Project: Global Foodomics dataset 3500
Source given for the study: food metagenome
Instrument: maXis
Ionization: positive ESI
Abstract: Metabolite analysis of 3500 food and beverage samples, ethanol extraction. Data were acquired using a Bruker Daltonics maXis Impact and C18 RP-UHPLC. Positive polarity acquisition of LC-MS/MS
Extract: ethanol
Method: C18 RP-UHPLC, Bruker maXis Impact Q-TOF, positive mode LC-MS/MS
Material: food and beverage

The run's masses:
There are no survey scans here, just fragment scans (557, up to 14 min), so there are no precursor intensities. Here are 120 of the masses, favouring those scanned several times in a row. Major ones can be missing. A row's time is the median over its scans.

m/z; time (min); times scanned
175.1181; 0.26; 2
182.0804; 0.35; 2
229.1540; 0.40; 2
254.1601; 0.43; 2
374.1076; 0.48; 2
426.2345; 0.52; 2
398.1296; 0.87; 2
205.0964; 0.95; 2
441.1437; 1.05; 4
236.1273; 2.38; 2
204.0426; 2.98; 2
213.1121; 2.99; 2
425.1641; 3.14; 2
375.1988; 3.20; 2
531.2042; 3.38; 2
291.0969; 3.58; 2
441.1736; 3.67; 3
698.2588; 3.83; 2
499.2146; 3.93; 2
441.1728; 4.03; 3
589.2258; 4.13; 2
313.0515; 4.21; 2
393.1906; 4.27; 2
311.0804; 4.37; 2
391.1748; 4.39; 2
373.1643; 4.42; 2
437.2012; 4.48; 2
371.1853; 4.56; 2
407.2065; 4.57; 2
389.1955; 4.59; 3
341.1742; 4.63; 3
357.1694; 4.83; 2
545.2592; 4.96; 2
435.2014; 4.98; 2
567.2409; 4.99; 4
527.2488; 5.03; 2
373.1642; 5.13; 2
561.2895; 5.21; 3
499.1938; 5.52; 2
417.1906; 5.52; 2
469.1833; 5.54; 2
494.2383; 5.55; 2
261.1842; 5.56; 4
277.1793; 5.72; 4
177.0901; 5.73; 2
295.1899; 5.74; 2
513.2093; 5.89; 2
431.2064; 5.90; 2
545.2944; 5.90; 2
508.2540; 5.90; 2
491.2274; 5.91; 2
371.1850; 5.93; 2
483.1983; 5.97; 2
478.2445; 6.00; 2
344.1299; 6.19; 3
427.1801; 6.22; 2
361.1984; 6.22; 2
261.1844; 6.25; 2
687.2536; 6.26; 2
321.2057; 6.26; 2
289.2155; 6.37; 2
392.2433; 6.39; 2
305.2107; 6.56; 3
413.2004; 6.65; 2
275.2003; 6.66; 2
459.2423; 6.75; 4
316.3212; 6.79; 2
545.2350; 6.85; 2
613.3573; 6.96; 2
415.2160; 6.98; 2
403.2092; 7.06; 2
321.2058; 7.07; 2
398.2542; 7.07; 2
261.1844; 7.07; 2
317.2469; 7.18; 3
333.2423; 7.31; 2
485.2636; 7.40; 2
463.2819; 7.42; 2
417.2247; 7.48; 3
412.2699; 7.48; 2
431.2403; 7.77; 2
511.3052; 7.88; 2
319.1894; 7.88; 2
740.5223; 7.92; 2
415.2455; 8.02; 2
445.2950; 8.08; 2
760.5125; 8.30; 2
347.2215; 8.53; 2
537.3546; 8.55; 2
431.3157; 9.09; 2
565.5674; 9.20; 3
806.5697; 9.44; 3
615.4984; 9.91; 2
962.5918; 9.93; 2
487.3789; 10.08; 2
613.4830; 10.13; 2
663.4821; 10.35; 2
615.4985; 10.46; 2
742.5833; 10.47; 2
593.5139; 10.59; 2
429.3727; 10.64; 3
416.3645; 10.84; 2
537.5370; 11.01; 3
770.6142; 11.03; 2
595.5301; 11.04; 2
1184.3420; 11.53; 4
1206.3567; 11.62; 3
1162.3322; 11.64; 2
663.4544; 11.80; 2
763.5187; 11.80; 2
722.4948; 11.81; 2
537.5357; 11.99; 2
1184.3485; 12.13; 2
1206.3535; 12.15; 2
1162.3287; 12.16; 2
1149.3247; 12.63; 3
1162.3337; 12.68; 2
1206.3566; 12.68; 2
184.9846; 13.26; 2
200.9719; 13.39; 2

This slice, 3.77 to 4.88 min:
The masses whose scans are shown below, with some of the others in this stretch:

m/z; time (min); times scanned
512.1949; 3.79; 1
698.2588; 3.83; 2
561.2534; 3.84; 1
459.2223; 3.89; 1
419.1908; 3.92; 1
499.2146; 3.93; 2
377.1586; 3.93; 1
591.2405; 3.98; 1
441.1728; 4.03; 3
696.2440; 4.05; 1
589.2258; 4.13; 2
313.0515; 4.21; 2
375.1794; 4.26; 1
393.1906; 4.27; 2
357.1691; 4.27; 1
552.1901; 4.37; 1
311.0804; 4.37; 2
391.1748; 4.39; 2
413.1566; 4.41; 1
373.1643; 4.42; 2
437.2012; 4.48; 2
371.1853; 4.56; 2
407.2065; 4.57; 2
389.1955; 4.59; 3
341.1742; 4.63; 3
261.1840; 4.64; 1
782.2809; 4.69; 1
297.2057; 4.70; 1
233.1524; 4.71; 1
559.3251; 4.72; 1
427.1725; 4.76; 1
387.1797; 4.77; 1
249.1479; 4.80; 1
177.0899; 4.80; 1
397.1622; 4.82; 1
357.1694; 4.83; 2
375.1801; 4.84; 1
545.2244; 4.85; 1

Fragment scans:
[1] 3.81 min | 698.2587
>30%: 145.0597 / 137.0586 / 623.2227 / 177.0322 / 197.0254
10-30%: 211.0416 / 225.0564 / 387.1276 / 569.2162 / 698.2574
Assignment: Neutral losses: C2H5NO2 to 623.2227, C5H7NO3 to 569.2162. Candidate ion formulas, none certain: C27H44N3O18+ 0.09. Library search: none.

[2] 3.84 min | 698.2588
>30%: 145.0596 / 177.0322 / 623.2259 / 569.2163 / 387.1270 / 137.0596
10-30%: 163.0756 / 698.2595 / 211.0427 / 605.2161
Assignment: Neutral losses: C2H5NO2 to 623.2259, C5H7NO3 to 569.2163. Candidate ion formulas, none certain: C27H44N3O18+ 0.30. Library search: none.

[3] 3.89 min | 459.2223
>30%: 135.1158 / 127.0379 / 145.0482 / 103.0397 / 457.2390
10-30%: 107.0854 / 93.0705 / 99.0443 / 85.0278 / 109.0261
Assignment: The ion is C22H35O10+. (p = 0.99).
Peaks:
145.0482 C6H9O4+
135.1158 C10H15+
127.0379 C6H7O3+
107.0854 C8H11+
103.0397 C4H7O3+
99.0443 C5H7O2+
93.0705 C7H9+
85.0278 C4H5O2+

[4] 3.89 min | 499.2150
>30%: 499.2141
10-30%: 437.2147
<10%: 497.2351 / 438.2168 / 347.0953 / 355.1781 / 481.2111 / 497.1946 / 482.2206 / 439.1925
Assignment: C22H36NaO11+; most likely C22H36O11 as [M+Na]+. No structure assigned. A better scan would help confirm this. (p = 0.78).
Chance of each structure for C22H36O11 [M+Na]+:
CC(O)(CC(=O)O)CC(=O)OCC1OC(OC2CC3C(O)CC2(C)C3(C)C)C(O)C(O)C1O, p=0.15
something else, p=0.85
Peaks:
499.2141 precursor
439.1925 C20H32NaO9+ loss of C2H4O2
437.2147 C21H34NaO8+ loss of CH2O3

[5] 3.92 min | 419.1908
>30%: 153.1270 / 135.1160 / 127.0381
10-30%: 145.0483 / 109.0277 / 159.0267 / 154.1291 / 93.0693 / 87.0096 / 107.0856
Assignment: C19H31O10+; most likely C19H30O10 as [M+H]+. No structure assigned. (p = 0.73).
Chance of each structure for C19H30O10 [M+H]+:
CC(C)C1=CC(OC2OC(COC(=O)CC(=O)O)C(O)C(O)C2O)C(C)(O)CC1, p=0.13
CC(C)C1=C(OC2OC(COC(=O)CC(=O)O)C(O)C(O)C2O)CC(C)(O)CC1, p=0.05
something else, p=0.82
Peaks:
159.0267 C6H7O5+
153.1270 C10H17O+
145.0483 C6H9O4+
135.1160 C10H15+
127.0381 C6H7O3+
109.0277 C6H5O2+
107.0856 C8H11+
93.0693 C7H9+

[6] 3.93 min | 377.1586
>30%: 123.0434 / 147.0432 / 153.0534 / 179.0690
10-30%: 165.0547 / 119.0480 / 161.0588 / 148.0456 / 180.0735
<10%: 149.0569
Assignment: C20H25O7+; most likely C20H24O7 as [M+H]+. No structure assigned. (p = 1.00). Class: Diarylheptanoids.
Chance of each structure for C20H24O7 [M+H]+:
COc1cc(CCC(O)CC(=O)CCc2ccc(O)c(O)c2)cc(O)c1O (in silico), p=0.16
something else, p=0.84
Peaks:
179.0690 C10H11O3+
165.0547 C9H9O3+
161.0588 C10H9O2+
153.0534 C8H9O3+
147.0432 C9H7O2+
123.0434 C7H7O2+
119.0480 C8H7O+

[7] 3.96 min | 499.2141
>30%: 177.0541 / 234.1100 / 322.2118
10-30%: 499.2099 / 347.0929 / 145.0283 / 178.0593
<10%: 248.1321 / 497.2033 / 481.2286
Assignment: C22H36NaO11+; most likely C22H36O11 as [M+Na]+. No structure assigned. A better scan would help confirm this. (p = 0.90).
Chance of each structure for C22H36O11 [M+Na]+:
CC(O)(CC(=O)O)CC(=O)OCC1OC(OC2CC3C(O)CC2(C)C3(C)C)C(O)C(O)C1O, p=0.17
something else, p=0.83
Peaks:
177.0541 C10H9O3+
145.0283 C9H5O2+

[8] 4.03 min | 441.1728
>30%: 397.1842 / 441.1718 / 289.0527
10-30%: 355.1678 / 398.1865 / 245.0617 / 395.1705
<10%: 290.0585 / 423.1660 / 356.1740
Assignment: C19H30NaO10+; most likely C19H30O10 as [M+Na]+. No structure assigned. (p = 0.89).
Peaks:
441.1718 precursor
397.1842 C18H30NaO8+ loss of CO2
355.1678 C16H28NaO7+ loss of C3H2O3
245.0617 C8H14NaO7+

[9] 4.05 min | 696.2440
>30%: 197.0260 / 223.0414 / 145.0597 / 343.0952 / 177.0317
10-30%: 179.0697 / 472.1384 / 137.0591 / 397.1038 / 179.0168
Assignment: No formula scored well. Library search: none.

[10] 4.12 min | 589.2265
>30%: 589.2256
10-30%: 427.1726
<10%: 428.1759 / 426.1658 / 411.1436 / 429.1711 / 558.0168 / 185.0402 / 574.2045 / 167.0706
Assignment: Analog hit: Eleutheroside E | COc1cc(C2OCC3C(c4cc(OC)c(OC5OC(CO)C(O)C(O)C5O)c(OC)c4)OCC23)cc(OC)c1OC1OC(CO)C(O)C(O)C1O | [M+Na]+ | delta -176.0321 | -C6H8O6. That gives C28H38O12 ([M+Na]+). The scaffold is a hypothesis.
Peaks:
589.2256 precursor
411.1436 C14H28NaO12+
185.0402 C6H10NaO5+
167.0706 C9H11O3+

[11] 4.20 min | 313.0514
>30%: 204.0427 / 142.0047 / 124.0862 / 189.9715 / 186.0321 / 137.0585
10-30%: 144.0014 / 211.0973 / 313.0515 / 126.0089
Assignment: Tentatively Cc1cc(C)nc(NS(=O)(=O)c2ccc(N)c(Cl)c2)n1 (C12H13ClN4O2S, [M+H]+). (p = 0.65). Class: Benzene and substituted derivatives.
Chance of each structure for C12H13ClN4O2S [M+H]+:
Cc1cc(C)nc(NS(=O)(=O)c2ccc(N)c(Cl)c2)n1, p=0.65
Cc1cc(C)nc(NS(=O)(=O)c2ccc(N)cc2Cl)n1, p=0.05
something else, p=0.30
Peaks:
313.0515 precursor
211.0973 C12H11N4+
189.9715 C6H5ClNO2S+
142.0047 C6H5ClNO+
126.0089 C6H5ClN+
124.0862 C6H10N3+

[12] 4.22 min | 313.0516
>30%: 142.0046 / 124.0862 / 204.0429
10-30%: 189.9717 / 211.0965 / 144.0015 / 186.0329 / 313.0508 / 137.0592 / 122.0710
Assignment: Tentatively Cc1cc(C)nc(NS(=O)(=O)c2ccc(N)c(Cl)c2)n1 (C12H13ClN4O2S, [M+H]+). (p = 0.65). Class: Benzene and substituted derivatives.
Chance of each structure for C12H13ClN4O2S [M+H]+:
Cc1cc(C)nc(NS(=O)(=O)c2ccc(N)c(Cl)c2)n1, p=0.65
Cc1cc(C)nc(NS(=O)(=O)c2ccc(N)cc2Cl)n1, p=0.05
something else, p=0.30
Peaks:
313.0508 precursor
211.0965 C12H11N4+
189.9717 C6H5ClNO2S+
186.0329 C6H8N3O2S+
142.0046 C6H5ClNO+
124.0862 C6H10N3+
122.0710 C6H8N3+

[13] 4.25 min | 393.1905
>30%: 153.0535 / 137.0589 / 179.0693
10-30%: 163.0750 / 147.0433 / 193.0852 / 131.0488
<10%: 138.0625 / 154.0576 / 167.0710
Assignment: Tentatively COc1cc(CCC(O)CC(O)CCc2cc(O)c(O)c(OC)c2)ccc1O (C21H28O7, [M+H]+). (p = 0.56). Class: Diarylheptanoids.
Chance of each structure for C21H28O7 [M+H]+:
COc1cc(CCC(O)CC(O)CCc2cc(O)c(O)c(OC)c2)ccc1O, p=0.56
COc1ccc(CCC(O)CC(O)CCc2cc(O)c(O)c(OC)c2)cc1O, p=0.06
something else, p=0.38
Peaks:
193.0852 C11H13O3+
179.0693 C10H11O3+
163.0750 C10H11O2+
153.0535 C8H9O3+
147.0433 C9H7O2+
131.0488 C9H7O+

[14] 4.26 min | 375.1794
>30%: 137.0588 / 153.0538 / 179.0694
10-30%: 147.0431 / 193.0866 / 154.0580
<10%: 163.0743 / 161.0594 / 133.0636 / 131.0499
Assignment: Appears at about the same time as scan 13, and the two masses fit one molecule, C21H28O7, as [M+H]+ there and [M+H-H2O]+ here. From this scan alone: [M+H]+ of C21H26O6; a weak lead is Hexahydrocurcumin, COc1cc(CCC(=O)CC(O)CCc2ccc(O)c(OC)c2)ccc1O or something close to it. (p = 0.56). Class: Diarylheptanoids.
Peaks:
193.0866 C11H13O3+
179.0694 C10H11O3+
163.0743 C10H11O2+
161.0594 C10H9O2+
153.0538 C8H9O3+
147.0431 C9H7O2+
133.0636 C9H9O+
131.0499 C9H7O+

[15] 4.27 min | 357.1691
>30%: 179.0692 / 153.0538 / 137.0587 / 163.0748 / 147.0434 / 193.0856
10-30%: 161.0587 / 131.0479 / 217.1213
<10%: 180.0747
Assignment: Comes out with scan 13, and together they fit one molecule, C21H28O7, as [M+H]+ there and [M+H-2H2O]+ here. The ion is then C21H25O5+.
Peaks:
217.1213 C14H17O2+
193.0856 C11H13O3+
179.0692 C10H11O3+
163.0748 C10H11O2+
161.0587 C10H9O2+
153.0538 C8H9O3+
147.0434 C9H7O2+
131.0479 C9H7O+

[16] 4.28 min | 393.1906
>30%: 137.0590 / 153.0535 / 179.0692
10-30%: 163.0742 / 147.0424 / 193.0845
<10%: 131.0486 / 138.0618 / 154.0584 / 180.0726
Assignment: Tentatively COc1cc(CCC(O)CC(O)CCc2cc(O)c(O)c(OC)c2)ccc1O (C21H28O7, [M+H]+). (p = 0.56). Class: Diarylheptanoids.
Chance of each structure for C21H28O7 [M+H]+:
COc1cc(CCC(O)CC(O)CCc2cc(O)c(O)c(OC)c2)ccc1O, p=0.56
COc1ccc(CCC(O)CC(O)CCc2cc(O)c(O)c(OC)c2)cc1O, p=0.06
something else, p=0.38
Peaks:
193.0845 C11H13O3+
179.0692 C10H11O3+
163.0742 C10H11O2+
153.0535 C8H9O3+
147.0424 C9H7O2+
131.0486 C9H7O+

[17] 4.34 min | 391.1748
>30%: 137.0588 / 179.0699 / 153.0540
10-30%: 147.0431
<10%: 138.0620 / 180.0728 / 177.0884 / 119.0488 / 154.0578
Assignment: Tentatively COc1cc(CCC(=O)CC(O)CCc2cc(O)c(O)c(OC)c2)ccc1O (C21H26O7, [M+H]+). (p = 0.62). Class: Diarylheptanoids.
Chance of each structure for C21H26O7 [M+H]+:
COc1cc(CCC(=O)CC(O)CCc2cc(O)c(O)c(OC)c2)ccc1O, p=0.62
COc1cc(CCC(=O)CC(O)CCc2ccc(O)c(OCO)c2)ccc1O, p=0.04
something else, p=0.34
Peaks:
179.0699 C10H11O3+
153.0540 C8H9O3+
147.0431 C9H7O2+
119.0488 C8H7O+

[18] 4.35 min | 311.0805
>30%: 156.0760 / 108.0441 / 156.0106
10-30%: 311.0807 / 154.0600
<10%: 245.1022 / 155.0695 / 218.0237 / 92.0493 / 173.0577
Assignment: Likely Sulfadimethoxine, COc1cc(NS(=O)(=O)c2ccc(N)cc2)nc(OC)n1 (C12H14N4O4S, [M+H]+). (p = 0.79). Class: Benzene and substituted derivatives.
Chance of each structure for C12H14N4O4S [M+H]+:
Sulfadimethoxine, COc1cc(NS(=O)(=O)c2ccc(N)cc2)nc(OC)n1, p=0.79
sulphamoprine, COc1cc(OC)nc(NS(=O)(=O)c2ccc(N)cc2)n1, p=0.09
Sulfadoxine, COc1ncnc(NS(=O)(=O)c2ccc(N)cc2)c1OC, p=0.05
something else, p=0.07
Peaks:
311.0807 precursor
245.1022 C12H13N4O2+ loss of H2O2S
218.0237 C6H8N3O4S+ (*S(=O)(=O)Nc1cc(OC)nc(OC)n1)
156.0760 C6H10N3O2+ (*Nc1cc(OC)nc(OC)n1)
156.0106 C6H6NO2S+ (*S(=O)(=O)c1ccc(N)cc1)
155.0695 C8H11O3+
154.0600 C6H8N3O2+ (*Nc1cc(OC)nc(OC)n1)
108.0441 C6H6NO+
92.0493 C6H6N+ (*c1ccc(N)cc1)

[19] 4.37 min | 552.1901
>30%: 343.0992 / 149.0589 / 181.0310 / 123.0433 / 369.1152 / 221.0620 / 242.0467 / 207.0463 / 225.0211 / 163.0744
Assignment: No formula scored well. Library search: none.

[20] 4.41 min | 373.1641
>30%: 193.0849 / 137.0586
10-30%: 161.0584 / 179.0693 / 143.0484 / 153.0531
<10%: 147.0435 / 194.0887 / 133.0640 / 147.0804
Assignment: Tentatively COc1cc(CCC(=O)CC(O)CCc2cc(O)c(O)c(OC)c2)ccc1O (C21H26O7, [M+H-H2O]+). (p = 0.52). Class: Diarylheptanoids.
Chance of each structure for C21H26O7 [M+H-H2O]+:
COc1cc(CCC(=O)CC(O)CCc2cc(O)c(O)c(OC)c2)ccc1O, p=0.52
something else, p=0.48
Peaks:
193.0849 C11H13O3+
179.0693 C10H11O3+
161.0584 C10H9O2+
153.0531 C8H9O3+
147.0804 C10H11O+
147.0435 C9H7O2+
143.0484 C10H7O+
133.0640 C9H9O+

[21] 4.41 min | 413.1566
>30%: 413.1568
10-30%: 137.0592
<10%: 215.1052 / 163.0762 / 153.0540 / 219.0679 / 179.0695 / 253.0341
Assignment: Appears at about the same time as scan 17, and the two masses fit one molecule, C21H26O7, as [M+H]+ there and [M+Na]+ here. [M+Na]+ of C21H26O7; a weak lead is COc1cc(CCC(=O)CC(O)CCc2cc(O)c(O)c(OC)c2)ccc1O or something close to it. (p = 0.51). Class: Diarylheptanoids. A better scan would help confirm this.
Chance of each structure for C21H26O7 [M+Na]+:
COc1cc(CCC(=O)CC(O)CCc2cc(O)c(O)c(OC)c2)ccc1O, p=0.33
COc1cc(CCC2CCCC(O)(c3cc(O)c(O)c(OC)c3)O2)ccc1O, p=0.04
something else, p=0.63
Peaks:
413.1568 precursor
253.0341 C11H9O7+
215.1052 C14H15O2+
179.0695 C10H11O3+
153.0540 C8H9O3+

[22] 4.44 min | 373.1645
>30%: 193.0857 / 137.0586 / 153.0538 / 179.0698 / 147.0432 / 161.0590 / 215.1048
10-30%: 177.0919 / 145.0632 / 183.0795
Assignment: Tentatively COc1cc(CCC(=O)CC(O)CCc2cc(O)c(O)c(OC)c2)ccc1O (C21H26O7, [M+H-H2O]+). (p = 0.52). Class: Diarylheptanoids.
Chance of each structure for C21H26O7 [M+H-H2O]+:
COc1cc(CCC(=O)CC(O)CCc2cc(O)c(O)c(OC)c2)ccc1O, p=0.52
something else, p=0.48
Peaks:
215.1048 C14H15O2+
193.0857 C11H13O3+
183.0795 C13H11O+
179.0698 C10H11O3+
161.0590 C10H9O2+
153.0538 C8H9O3+
147.0432 C9H7O2+
145.0632 C10H9O+

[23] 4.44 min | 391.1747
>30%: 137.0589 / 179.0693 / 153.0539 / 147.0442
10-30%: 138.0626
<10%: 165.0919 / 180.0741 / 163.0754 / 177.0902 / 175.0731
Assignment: Tentatively COc1cc(CCC(=O)CC(O)CCc2cc(O)c(O)c(OC)c2)ccc1O (C21H26O7, [M+H]+). (p = 0.62). Class: Diarylheptanoids.
Chance of each structure for C21H26O7 [M+H]+:
COc1cc(CCC(=O)CC(O)CCc2cc(O)c(O)c(OC)c2)ccc1O, p=0.62
COc1cc(CCC(=O)CC(O)CCc2ccc(O)c(OCO)c2)ccc1O, p=0.04
something else, p=0.34
Peaks:
179.0693 C10H11O3+
177.0902 C11H13O2+
163.0754 C10H11O2+
153.0539 C8H9O3+
147.0442 C9H7O2+

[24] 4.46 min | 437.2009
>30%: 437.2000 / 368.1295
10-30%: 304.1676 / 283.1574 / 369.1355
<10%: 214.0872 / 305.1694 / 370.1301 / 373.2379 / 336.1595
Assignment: Candidate ion formulas, none certain: C24H29N4O2S+ 0.14. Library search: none.

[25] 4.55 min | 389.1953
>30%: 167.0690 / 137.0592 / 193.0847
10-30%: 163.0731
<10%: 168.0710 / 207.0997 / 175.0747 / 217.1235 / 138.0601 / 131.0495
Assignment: C22H29O6+; most likely C22H28O6 as [M+H]+. No structure assigned. (p = 0.73). Class: Diarylheptanoids.
Peaks:
207.0997 C12H15O3+
193.0847 C11H13O3+
175.0747 C11H11O2+
167.0690 C9H11O3+
163.0731 C10H11O2+
131.0495 C9H7O+

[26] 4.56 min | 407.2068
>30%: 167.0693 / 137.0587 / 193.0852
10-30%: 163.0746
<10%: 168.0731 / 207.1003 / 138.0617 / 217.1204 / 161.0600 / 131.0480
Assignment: Tentatively COc1cc(CCC(O)CC(O)CCc2cc(OC)c(O)c(OC)c2)ccc1O (C22H30O7, [M+H]+). (p = 0.66). Class: Diarylheptanoids.
Chance of each structure for C22H30O7 [M+H]+:
COc1cc(CCC(O)CC(O)CCc2cc(OC)c(O)c(OC)c2)ccc1O, p=0.66
something else, p=0.34
Peaks:
217.1204 C14H17O2+
207.1003 C12H15O3+
193.0852 C11H13O3+
167.0693 C9H11O3+
163.0746 C10H11O2+
161.0600 C10H9O2+
131.0480 C9H7O+

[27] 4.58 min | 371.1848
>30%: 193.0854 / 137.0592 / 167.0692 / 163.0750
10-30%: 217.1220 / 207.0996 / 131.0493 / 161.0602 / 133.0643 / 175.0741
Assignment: Comes out with scan 26, and together they fit one molecule, C22H30O7, as [M+H]+ there and [M+H-2H2O]+ here. The ion is then C22H27O5+.
Peaks:
217.1220 C14H17O2+
207.0996 C12H15O3+
193.0854 C11H13O3+
175.0741 C11H11O2+
167.0692 C9H11O3+
163.0750 C10H11O2+
161.0602 C10H9O2+
133.0643 C9H9O+
131.0493 C9H7O+

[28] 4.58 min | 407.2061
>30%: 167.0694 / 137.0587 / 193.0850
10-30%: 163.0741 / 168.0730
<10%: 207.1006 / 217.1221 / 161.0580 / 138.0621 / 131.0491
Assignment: Tentatively COc1cc(CCC(O)CC(O)CCc2cc(OC)c(O)c(OC)c2)ccc1O (C22H30O7, [M+H]+). (p = 0.66). Class: Diarylheptanoids.
Chance of each structure for C22H30O7 [M+H]+:
COc1cc(CCC(O)CC(O)CCc2cc(OC)c(O)c(OC)c2)ccc1O, p=0.66
something else, p=0.34
Peaks:
217.1221 C14H17O2+
207.1006 C12H15O3+
193.0850 C11H13O3+
167.0694 C9H11O3+
163.0741 C10H11O2+
161.0580 C10H9O2+
131.0491 C9H7O+

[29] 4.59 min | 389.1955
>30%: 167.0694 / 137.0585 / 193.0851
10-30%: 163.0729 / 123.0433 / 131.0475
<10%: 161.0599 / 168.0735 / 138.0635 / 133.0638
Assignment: C22H29O6+; most likely C22H28O6 as [M+H]+. No structure assigned. (p = 0.72). Class: Diarylheptanoids.
Peaks:
193.0851 C11H13O3+
167.0694 C9H11O3+
161.0599 C10H9O2+
133.0638 C9H9O+
131.0475 C9H7O+
123.0433 C7H7O2+

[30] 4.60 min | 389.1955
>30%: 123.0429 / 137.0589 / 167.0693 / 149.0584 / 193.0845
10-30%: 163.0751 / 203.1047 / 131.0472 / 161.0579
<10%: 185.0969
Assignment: C22H29O6+; most likely C22H28O6 as [M+H]+. No structure assigned. (p = 0.82).
Peaks:
203.1047 C13H15O2+
193.0845 C11H13O3+
167.0693 C9H11O3+
163.0751 C10H11O2+
161.0579 C10H9O2+
149.0584 C9H9O2+
131.0472 C9H7O+
123.0429 C7H7O2+

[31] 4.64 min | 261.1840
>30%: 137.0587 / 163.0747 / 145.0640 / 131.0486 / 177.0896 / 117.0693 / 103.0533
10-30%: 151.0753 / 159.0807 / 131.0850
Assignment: [M+H-H2O]+ of C17H26O3; a weak lead is Paradol, CCCCCCCC(=O)CCc1ccc(O)c(OC)c1 or something close to it. (p = 0.52). Class: Phenols.
Chance of each structure for C17H26O3 [M+H-H2O]+:
Paradol, CCCCCCCC(=O)CCc1ccc(O)c(OC)c1, p=0.39
something else, p=0.61
Peaks:
177.0896 C11H13O2+ loss of C6H12
163.0747 C10H11O2+ loss of C7H14
159.0807 C11H11O+
151.0753 C9H11O2+
145.0640 C10H9O+
131.0850 C10H11+
131.0486 C9H7O+
117.0693 C9H9+
103.0533 C8H7+

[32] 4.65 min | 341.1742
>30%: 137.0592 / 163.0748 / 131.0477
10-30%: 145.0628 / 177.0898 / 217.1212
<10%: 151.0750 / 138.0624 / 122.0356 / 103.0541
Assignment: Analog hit: Secoisolariciresinol | COc1cc(CC(CO)C(CO)Cc2ccc(O)c(OC)c2)ccc1O | [M+H-2H2O]+ | delta +14.0157 | +CH2. That gives C21H25O4+. The link is tentative.
Peaks:
217.1212 C14H17O2+
177.0898 C11H13O2+
163.0748 C10H11O2+
151.0750 C9H11O2+
145.0628 C10H9O+
131.0477 C9H7O+
103.0541 C8H7+

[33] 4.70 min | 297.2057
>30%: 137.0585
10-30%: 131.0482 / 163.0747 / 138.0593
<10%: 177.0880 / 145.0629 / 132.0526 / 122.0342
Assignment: [M+H]+ of C17H28O4; a weak lead is [6]-Gingerdiol, CCCCCC(O)CC(O)CCc1ccc(O)c(OC)c1 or something close to it. (p = 0.52). Class: Phenols.
Chance of each structure for C17H28O4 [M+H]+:
[6]-Gingerdiol, CCCCCC(O)CC(O)CCc1ccc(O)c(OC)c1, p=0.50
1-(4-hydroxy-3-methoxyphenyl)-6-methylnonane-3,5-diol, CCCC(C)C(O)CC(O)CCc1ccc(O)c(OC)c1, p=0.06
1-(4-hydroxy-3-methoxyphenyl)decane-5,5-diol, CCCCCC(O)(O)CCCCc1ccc(O)c(OC)c1, p=0.04
something else, p=0.40
Peaks:
163.0747 C10H11O2+
145.0629 C10H9O+
131.0482 C9H7O+

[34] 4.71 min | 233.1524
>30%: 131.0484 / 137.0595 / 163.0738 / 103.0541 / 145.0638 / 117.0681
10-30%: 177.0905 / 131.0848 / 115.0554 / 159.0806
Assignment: The ion is C15H21O2+. (p = 1.00).
Chance of each structure for C15H22O3 [M+H-H2O]+:
4-[(Z)-3-hydroxyoct-1-enyl]-2-methoxyphenol, CCCCCC(O)C=Cc1ccc(O)c(OC)c1, p=0.11
something else, p=0.89
Peaks:
177.0905 C11H13O2+ loss of C4H8
163.0738 C10H11O2+ loss of C5H10
159.0806 C11H11O+ loss of C4H10O
145.0638 C10H9O+ loss of C5H12O
131.0848 C10H11+
131.0484 C9H7O+
117.0681 C9H9+
103.0541 C8H7+

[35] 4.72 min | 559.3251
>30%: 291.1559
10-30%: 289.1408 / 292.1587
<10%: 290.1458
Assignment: The ion is C30H48NaO8+. (p = 0.94)

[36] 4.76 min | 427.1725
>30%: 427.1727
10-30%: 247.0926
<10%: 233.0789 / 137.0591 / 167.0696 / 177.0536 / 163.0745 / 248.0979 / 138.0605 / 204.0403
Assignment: C22H28NaO7+; most likely C22H28O7 as [M+Na]+. No structure assigned. (p = 0.93).
Peaks:
427.1727 precursor
247.0926 C12H16NaO4+
177.0536 C10H9O3+
167.0696 C9H11O3+
163.0745 C10H11O2+

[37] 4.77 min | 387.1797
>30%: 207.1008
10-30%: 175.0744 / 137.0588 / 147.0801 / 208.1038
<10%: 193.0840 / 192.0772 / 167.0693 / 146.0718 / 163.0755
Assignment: The ion is C22H27O6+. (p = 1.00).
Peaks:
207.1008 C12H15O3+
193.0840 C11H13O3+
175.0744 C11H11O2+
167.0693 C9H11O3+
163.0755 C10H11O2+
147.0801 C10H11O+

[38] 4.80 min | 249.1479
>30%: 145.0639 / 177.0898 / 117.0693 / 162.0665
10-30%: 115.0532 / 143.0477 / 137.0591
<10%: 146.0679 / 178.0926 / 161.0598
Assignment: Likely Gingerol, CCCC(O)CC(=O)CCc1ccc(O)c(OC)c1 (C15H22O4, [M+H-H2O]+). (p = 0.73). Class: Phenols.
Chance of each structure for C15H22O4 [M+H-H2O]+:
Gingerol, CCCC(O)CC(=O)CCc1ccc(O)c(OC)c1, p=0.73
something else, p=0.27
Peaks:
177.0898 C11H13O2+ loss of C4H8O
161.0598 C10H9O2+ loss of C5H12O
145.0639 C10H9O+
117.0693 C9H9+
115.0532 C9H7+

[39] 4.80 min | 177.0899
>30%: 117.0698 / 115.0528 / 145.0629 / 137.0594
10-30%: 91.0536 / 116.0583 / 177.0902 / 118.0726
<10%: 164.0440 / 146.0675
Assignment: The ion is C11H13O2+. (p = 1.00).
Peaks:
177.0902 precursor
145.0629 C10H9O+ loss of CH4O
117.0698 C9H9+ loss of C2H4O2
115.0528 C9H7+ loss of C2H6O2
91.0536 C7H7+ loss of C4H6O2

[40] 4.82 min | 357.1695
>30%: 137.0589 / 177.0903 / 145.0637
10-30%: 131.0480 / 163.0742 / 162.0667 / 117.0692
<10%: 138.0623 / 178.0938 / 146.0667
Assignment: Likely Hexahydrocurcumin, COc1cc(CCC(=O)CC(O)CCc2ccc(O)c(OC)c2)ccc1O (C21H26O6, [M+H-H2O]+). (p = 0.72). Class: Diarylheptanoids.
Chance of each structure:
Hexahydrocurcumin, COc1cc(CCC(=O)CC(O)CCc2ccc(O)c(OC)c2)ccc1O as [M+H-H2O]+, p=0.72
Gingerenone A, COc1cc(CCC=CC(=O)CCc2ccc(O)c(OC)c2)ccc1O as [M+H]+, p=0.04
something else, p=0.24
Peaks:
177.0903 C11H13O2+
163.0742 C10H11O2+
145.0637 C10H9O+
131.0480 C9H7O+
117.0692 C9H9+

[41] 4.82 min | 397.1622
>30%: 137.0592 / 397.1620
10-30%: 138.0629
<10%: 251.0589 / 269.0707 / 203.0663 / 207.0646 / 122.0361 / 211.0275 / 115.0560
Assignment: Likely Hexahydrocurcumin, COc1cc(CCC(=O)CC(O)CCc2ccc(O)c(OC)c2)ccc1O (C21H26O6, [M+Na]+). (p = 0.89). Class: Diarylheptanoids.
Chance of each structure for C21H26O6 [M+Na]+:
Hexahydrocurcumin, COc1cc(CCC(=O)CC(O)CCc2ccc(O)c(OC)c2)ccc1O, p=0.89
something else, p=0.11
Peaks:
397.1620 precursor
207.0646 C11H11O4+
203.0663 C10H12NaO3+

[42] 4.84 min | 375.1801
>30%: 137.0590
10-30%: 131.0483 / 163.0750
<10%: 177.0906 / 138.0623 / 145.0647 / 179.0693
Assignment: Appears at about the same time as scan 40, and together they fit one molecule, C21H26O6, as [M+H-H2O]+ there and [M+H]+ here. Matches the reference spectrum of Hexahydrocurcumin. Formula C21H26O6, ion [M+H]+, structure COc1cc(CCC(=O)CC(O)CCc2ccc(O)c(OC)c2)ccc1O. Class: Phenylpropanoids and polyketides > Diarylheptanoids.
Peaks:
179.0693 C10H11O3+
177.0906 C11H13O2+
163.0750 C10H11O2+
145.0647 C10H9O+
131.0483 C9H7O+

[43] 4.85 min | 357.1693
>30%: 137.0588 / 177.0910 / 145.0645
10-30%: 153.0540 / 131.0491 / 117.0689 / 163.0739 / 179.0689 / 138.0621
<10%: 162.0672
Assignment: Likely Hexahydrocurcumin, COc1cc(CCC(=O)CC(O)CCc2ccc(O)c(OC)c2)ccc1O (C21H26O6, [M+H-H2O]+). (p = 0.71). Class: Diarylheptanoids.
Chance of each structure:
Hexahydrocurcumin, COc1cc(CCC(=O)CC(O)CCc2ccc(O)c(OC)c2)ccc1O as [M+H-H2O]+, p=0.71
Gingerenone A, COc1cc(CCC=CC(=O)CCc2ccc(O)c(OC)c2)ccc1O as [M+H]+, p=0.04
something else, p=0.25
Peaks:
179.0689 C10H11O3+
177.0910 C11H13O2+
163.0739 C10H11O2+
153.0540 C8H9O3+
145.0645 C10H9O+
131.0491 C9H7O+
117.0689 C9H9+

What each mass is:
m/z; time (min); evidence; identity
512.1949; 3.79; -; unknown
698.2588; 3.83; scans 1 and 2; unknown
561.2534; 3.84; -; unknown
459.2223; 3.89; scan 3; C22H35O10+
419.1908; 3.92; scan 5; probably C19H30O10 [M+H]+
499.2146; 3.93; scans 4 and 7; probably C22H36O11 [M+Na]+
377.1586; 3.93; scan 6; probably C20H24O7 [M+H]+
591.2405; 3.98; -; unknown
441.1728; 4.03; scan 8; probably C19H30O10 [M+Na]+
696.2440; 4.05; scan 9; unknown
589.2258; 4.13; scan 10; probably C28H38O12 [M+Na]+
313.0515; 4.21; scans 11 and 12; tentatively Cc1cc(C)nc(NS(=O)(=O)c2ccc(N)c(Cl)c2)n1, C12H13ClN4O2S [M+H]+, often an added standard
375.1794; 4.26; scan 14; tentatively Hexahydrocurcumin or an isomer, C21H26O6 [M+H]+
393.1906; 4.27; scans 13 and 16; tentatively COc1cc(CCC(O)CC(O)CCc2cc(O)c(O)c(OC)c2)ccc1O, C21H28O7 [M+H]+
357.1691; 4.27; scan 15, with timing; probably [M+H-H2O]+ of the molecule that gives 375.1794 (tentatively Hexahydrocurcumin or an isomer)
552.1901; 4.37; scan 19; unknown
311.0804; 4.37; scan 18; likely Sulfadimethoxine, C12H14N4O4S [M+H]+, often an added standard
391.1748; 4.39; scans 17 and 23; tentatively COc1cc(CCC(=O)CC(O)CCc2cc(O)c(O)c(OC)c2)ccc1O, C21H26O7 [M+H]+
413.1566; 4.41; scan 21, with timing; probably [M+Na]+ of the molecule that gives 391.1748 (C21H26O7)
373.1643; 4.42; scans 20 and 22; tentatively COc1cc(CCC(=O)CC(O)CCc2cc(O)c(O)c(OC)c2)ccc1O, C21H26O7 [M+H-H2O]+
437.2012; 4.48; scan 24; unknown
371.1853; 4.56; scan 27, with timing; probably [M+H-2H2O]+ of the molecule that gives 407.2065 (C22H30O7)
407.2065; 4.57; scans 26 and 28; tentatively COc1cc(CCC(O)CC(O)CCc2cc(OC)c(O)c(OC)c2)ccc1O, C22H30O7 [M+H]+
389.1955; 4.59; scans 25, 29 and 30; probably C22H28O6 [M+H]+
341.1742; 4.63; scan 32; C21H25O4+
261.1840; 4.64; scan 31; tentatively Paradol or an isomer, C17H26O3 [M+H-H2O]+
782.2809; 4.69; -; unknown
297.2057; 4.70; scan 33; tentatively [6]-Gingerdiol or an isomer, C17H28O4 [M+H]+
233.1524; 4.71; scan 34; C15H21O2+
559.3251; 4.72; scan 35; C30H48NaO8+
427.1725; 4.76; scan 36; probably C22H28O7 [M+Na]+
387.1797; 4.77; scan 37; C22H27O6+
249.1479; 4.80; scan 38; likely Gingerol, C15H22O4 [M+H-H2O]+
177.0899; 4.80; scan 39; C11H13O2+
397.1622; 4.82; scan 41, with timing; probably [M+Na]+ of the molecule that gives 375.1801 (putatively Hexahydrocurcumin)
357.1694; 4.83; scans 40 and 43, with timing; probably [M+H-H2O]+ of the molecule that gives 375.1801 (putatively Hexahydrocurcumin)
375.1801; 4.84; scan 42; putatively Hexahydrocurcumin, C21H26O6 [M+H]+
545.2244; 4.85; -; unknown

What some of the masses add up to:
- At 4.26 min, 2 masses probably come from one molecule, tentatively Hexahydrocurcumin or an isomer (C21H26O6): 375.1794 [M+H]+ and 357.1691 [M+H-H2O]+.
- At 4.39 min, 2 masses probably come from one molecule, tentatively COc1cc(CCC(=O)CC(O)CCc2cc(O)c(O)c(OC)c2)ccc1O (C21H26O7): 391.1748 [M+H]+ and 413.1566 [M+Na]+.
- At 4.57 min, 2 masses probably come from one molecule, tentatively COc1cc(CCC(O)CC(O)CCc2cc(OC)c(O)c(OC)c2)ccc1O (C22H30O7): 407.2065 [M+H]+ and 371.1853 [M+H-2H2O]+.
- At 4.84 min, 3 masses probably come from one molecule, putatively Hexahydrocurcumin (C21H26O6): 375.1801 [M+H]+, 397.1622 [M+Na]+ and 357.1694 [M+H-H2O]+.